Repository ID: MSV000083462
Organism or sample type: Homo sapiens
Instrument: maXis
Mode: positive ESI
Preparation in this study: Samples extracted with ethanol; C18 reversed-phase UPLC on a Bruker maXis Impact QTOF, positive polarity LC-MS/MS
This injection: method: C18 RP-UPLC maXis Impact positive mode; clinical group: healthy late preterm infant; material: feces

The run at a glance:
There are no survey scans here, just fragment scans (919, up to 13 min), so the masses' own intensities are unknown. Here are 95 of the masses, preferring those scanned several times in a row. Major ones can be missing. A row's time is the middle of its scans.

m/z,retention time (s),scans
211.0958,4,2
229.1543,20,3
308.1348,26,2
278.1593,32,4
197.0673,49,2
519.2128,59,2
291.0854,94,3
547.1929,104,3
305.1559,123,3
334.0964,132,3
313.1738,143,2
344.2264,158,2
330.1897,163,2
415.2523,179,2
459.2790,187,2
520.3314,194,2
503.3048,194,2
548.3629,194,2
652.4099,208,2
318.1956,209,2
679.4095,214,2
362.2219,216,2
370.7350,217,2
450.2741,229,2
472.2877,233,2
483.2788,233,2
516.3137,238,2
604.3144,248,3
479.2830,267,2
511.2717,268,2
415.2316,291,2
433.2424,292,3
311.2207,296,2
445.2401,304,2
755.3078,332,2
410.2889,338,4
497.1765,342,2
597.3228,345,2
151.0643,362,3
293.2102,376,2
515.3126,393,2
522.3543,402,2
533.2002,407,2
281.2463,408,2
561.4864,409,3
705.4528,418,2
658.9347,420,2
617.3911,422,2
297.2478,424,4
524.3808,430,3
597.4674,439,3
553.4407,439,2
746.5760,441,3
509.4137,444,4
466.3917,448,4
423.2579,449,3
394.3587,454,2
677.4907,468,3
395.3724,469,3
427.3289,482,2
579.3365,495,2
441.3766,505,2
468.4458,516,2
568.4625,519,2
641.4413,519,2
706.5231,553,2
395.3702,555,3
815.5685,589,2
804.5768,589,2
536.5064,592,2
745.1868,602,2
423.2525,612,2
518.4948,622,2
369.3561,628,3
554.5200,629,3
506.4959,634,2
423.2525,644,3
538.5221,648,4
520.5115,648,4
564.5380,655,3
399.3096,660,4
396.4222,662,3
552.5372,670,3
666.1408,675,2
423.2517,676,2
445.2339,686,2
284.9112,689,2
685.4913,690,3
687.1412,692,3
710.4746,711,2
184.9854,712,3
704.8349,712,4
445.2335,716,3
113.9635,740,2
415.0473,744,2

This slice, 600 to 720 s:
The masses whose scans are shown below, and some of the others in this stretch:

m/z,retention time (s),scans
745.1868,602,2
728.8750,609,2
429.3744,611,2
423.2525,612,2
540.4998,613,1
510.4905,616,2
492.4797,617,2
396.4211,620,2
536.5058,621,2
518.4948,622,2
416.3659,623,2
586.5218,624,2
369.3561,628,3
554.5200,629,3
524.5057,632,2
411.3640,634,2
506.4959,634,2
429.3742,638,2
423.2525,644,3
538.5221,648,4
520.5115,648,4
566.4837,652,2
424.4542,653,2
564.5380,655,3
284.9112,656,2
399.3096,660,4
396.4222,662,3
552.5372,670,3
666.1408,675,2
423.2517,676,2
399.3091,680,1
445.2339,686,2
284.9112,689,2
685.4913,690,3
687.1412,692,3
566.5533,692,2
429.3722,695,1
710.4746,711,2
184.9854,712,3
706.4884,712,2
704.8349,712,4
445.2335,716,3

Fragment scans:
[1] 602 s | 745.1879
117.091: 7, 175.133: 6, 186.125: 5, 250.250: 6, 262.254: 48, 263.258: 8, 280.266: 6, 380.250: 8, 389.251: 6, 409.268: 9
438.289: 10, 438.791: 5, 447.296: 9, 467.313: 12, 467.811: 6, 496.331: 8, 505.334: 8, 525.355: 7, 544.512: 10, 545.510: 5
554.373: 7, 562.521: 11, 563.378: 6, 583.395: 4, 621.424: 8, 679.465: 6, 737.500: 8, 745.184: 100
By mass alone: 117.091 C6H13O2+.

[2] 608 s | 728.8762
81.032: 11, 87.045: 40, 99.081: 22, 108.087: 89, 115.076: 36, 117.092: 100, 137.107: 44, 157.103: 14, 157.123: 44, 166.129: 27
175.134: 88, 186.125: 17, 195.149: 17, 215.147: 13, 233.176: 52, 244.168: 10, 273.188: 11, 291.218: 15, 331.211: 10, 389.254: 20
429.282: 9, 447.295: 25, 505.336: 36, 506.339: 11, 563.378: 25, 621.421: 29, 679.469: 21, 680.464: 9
By mass alone: 137.107 C8H13N2+, 115.076 C6H11O2+, 99.081 C6H11O+.

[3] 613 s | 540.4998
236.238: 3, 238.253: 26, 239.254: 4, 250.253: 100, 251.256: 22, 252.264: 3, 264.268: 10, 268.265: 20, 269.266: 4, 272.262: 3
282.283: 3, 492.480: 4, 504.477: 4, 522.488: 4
Ranked ion formulas (unconfirmed): C33H66NO4+, score 0.77. If right, neutral C33H65NO4, [M+H]+. Under C33H66NO4+: fragments: 264.268 C18H34N+, 250.253 C17H32N+, 238.253 C16H32N+.

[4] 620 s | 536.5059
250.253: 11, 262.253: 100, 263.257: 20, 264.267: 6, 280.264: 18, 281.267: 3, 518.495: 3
Tentatively the lipid Cer 34:2;O2 (C34H65NO3, [M+H]+).
Peaks:
  280.264 = C18H34NO+
  264.267 = C18H34N+
  262.253 = C18H32N+
  250.253 = C17H32N+

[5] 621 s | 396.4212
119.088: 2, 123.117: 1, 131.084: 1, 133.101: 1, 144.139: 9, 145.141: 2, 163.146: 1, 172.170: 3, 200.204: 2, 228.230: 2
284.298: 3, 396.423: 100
By mass alone: 172.170 C10H22NO+, 133.101 C10H13+, 123.117 C9H15+.

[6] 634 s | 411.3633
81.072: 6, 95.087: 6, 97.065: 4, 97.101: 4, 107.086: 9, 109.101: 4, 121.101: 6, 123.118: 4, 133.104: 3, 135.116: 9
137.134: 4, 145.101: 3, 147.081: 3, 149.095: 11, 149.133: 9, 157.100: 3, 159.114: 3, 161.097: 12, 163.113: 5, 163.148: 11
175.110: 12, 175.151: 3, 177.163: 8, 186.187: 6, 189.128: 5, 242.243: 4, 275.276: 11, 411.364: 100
Tentative composition C29H47O+. A better scan would help confirm this.

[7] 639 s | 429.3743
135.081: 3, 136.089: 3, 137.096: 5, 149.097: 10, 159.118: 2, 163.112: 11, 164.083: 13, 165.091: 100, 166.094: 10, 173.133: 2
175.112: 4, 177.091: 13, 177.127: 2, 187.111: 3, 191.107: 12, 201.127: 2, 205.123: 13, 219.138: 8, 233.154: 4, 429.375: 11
Likely formula C29H48O2 ([M+H]+, ion C29H49O2+). Class: Prenol lipids.
Peaks:
  429.375 = C29H49O2+ (precursor)
  219.138 = C14H19O2+
  205.123 = C13H17O2+
  191.107 = C12H15O2+
  177.091 = C11H13O2+
  165.091 = C10H13O2+
  164.083 = C10H12O2+•
  163.112 = C11H15O+
  149.097 = C10H13O+
  137.096 = C9H13O+

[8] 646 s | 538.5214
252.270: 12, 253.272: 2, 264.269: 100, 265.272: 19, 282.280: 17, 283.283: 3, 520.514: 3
Probably Cer 34:1;O2, C34H67NO3, as [M+H]+.
Peaks:
  282.280 = C18H36NO+
  264.269 = C18H34N+

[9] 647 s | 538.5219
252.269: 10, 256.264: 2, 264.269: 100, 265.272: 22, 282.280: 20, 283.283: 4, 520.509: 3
Reads as inorganic or metal-containing ion. A better scan would help confirm this.

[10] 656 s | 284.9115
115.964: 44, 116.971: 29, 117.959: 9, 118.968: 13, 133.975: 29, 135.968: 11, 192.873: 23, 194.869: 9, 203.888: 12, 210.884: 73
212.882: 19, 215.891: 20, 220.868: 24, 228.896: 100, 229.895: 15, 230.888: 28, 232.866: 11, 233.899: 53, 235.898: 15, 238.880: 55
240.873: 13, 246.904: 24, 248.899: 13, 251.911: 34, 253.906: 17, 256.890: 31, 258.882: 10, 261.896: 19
Reads as inorganic or metal-containing ion.

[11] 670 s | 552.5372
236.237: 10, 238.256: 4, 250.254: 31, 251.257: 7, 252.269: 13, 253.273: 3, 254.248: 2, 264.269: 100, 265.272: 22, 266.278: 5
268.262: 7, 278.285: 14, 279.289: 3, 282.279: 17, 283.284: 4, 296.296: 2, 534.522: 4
Tentatively the lipid Cer 35:1;O2 (C35H69NO3, [M+H]+).
Peaks:
  534.522 = C35H68NO2+ loss of H2O
  282.279 = C18H36NO+
  278.285 = C19H36N+
  268.262 = C17H34NO+
  264.269 = C18H34N+
  252.269 = C17H34N+
  236.237 = C16H30N+

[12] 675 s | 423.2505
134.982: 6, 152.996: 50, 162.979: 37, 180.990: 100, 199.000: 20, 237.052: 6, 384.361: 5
Tentatively dibutyl 2-dibutoxyphosphorylbutanedioate, CCCCOC(=O)CC(C(=O)OCCCC)P(=O)(OCCCC)OCCCC (C20H39O7P, [M+H]+). Class: Organic phosphonic acids and derivatives.
Peaks:
  237.052 = C8H14O6P+ loss of C12H26O
  199.000 = C4H8O7P+
  180.990 = C4H6O6P+
  162.979 = C4H4O5P+
Chance of each structure for C20H39O7P [M+H]+:
  dibutyl 2-dibutoxyphosphorylbutanedioate, CCCCOC(=O)CC(C(=O)OCCCC)P(=O)(OCCCC)OCCCC: 0.63
  something else: 0.37

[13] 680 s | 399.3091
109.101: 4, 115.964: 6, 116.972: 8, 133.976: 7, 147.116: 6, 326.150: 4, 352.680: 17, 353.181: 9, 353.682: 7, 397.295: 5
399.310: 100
By mass alone: 147.116 C11H15+, 109.101 C8H13+.

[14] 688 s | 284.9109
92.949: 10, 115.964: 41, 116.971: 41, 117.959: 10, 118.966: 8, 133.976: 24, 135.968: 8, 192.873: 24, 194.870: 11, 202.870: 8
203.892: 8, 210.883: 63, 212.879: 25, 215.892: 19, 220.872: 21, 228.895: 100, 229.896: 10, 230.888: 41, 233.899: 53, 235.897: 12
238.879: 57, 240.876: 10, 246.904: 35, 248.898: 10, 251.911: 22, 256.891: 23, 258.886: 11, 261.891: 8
Reads as inorganic or metal-containing ion.

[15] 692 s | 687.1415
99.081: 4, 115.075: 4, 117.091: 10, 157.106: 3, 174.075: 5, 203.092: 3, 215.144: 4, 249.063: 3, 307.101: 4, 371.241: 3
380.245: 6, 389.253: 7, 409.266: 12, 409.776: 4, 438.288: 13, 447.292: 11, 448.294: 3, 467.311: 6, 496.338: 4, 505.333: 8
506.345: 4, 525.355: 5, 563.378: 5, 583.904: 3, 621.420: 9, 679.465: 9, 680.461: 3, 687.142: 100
By mass alone: 117.091 C6H13O2+, 99.081 C6H11O+.

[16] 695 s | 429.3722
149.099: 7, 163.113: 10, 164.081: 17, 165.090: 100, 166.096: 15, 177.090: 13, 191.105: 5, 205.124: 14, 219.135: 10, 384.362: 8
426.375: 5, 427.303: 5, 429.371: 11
Ion formula C29H49O2+; adduct and structure open. Class: Prenol lipids. A better scan would help confirm this.
Peaks:
  429.371 = C29H49O2+ (precursor)
  191.105 = C12H15O2+
  177.090 = C11H13O2+
  165.090 = C10H13O2+
Chance of each structure for C29H48O2 [M+H]+:
  Cc1c(C)c2c(c(C)c1O)CCC(C)(C=CCC(C)CCCC(C)CCCC(C)C)O2: 0.23
  something else: 0.77

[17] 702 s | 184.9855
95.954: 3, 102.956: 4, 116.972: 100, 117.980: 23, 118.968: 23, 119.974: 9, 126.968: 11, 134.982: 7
Reads as inorganic or metal-containing ion.

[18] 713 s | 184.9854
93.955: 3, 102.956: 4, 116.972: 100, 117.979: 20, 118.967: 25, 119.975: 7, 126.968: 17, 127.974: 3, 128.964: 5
Reads as inorganic or metal-containing ion.

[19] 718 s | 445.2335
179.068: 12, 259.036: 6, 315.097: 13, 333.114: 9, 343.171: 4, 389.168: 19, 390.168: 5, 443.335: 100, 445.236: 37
Tentative composition C20H39NaO7P+.

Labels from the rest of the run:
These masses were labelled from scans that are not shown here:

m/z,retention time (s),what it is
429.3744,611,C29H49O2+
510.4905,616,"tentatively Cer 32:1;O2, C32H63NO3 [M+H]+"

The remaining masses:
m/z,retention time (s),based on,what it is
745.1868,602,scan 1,unlabelled
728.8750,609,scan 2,unlabelled
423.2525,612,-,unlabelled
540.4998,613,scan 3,unlabelled
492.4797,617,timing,probably [M+H-H2O]+ of the molecule that gives 510.4905 (tentatively Cer 32:1;O2)
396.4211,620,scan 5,unlabelled
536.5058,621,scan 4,"tentatively Cer 34:2;O2, C34H65NO3 [M+H]+"
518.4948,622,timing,probably [M+H-H2O]+ of the molecule that gives 536.5058 (tentatively Cer 34:2;O2)
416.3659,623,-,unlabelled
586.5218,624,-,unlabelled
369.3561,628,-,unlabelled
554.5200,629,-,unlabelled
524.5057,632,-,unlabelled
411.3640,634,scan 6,tentatively C29H47O+
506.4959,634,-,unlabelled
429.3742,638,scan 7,probably C29H48O2 [M+H]+
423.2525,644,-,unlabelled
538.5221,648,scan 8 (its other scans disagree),"likely Cer 34:1;O2, C34H67NO3 [M+H]+"
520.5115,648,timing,probably [M+H-H2O]+ of the molecule that gives 538.5221 (likely Cer 34:1;O2)
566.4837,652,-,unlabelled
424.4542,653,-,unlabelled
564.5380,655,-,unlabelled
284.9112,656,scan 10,probably an inorganic or metal-containing ion
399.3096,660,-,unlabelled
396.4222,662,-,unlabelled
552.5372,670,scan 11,"tentatively Cer 35:1;O2, C35H69NO3 [M+H]+"
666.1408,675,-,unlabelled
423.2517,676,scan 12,"tentatively dibutyl 2-dibutoxyphosphorylbutanedioate, C20H39O7P [M+H]+, usually a lab contaminant"
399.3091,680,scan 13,unlabelled
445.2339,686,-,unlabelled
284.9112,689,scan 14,probably an inorganic or metal-containing ion
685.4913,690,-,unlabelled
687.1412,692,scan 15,unlabelled
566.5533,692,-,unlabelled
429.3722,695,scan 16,probably C29H49O2+
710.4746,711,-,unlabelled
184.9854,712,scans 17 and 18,probably an inorganic or metal-containing ion
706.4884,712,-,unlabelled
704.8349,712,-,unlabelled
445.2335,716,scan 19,tentatively C20H39NaO7P+

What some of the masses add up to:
- At 616 s, 2 masses probably come from one molecule, tentatively Cer 32:1;O2 (C32H63NO3): 510.4905 [M+H]+ and 492.4797 [M+H-H2O]+.
- At 621 s, 2 masses probably come from one molecule, tentatively Cer 34:2;O2 (C34H65NO3): 536.5058 [M+H]+ and 518.4948 [M+H-H2O]+.
- At 648 s, 2 masses probably come from one molecule, likely Cer 34:1;O2 (C34H67NO3): 538.5221 [M+H]+ and 520.5115 [M+H-H2O]+.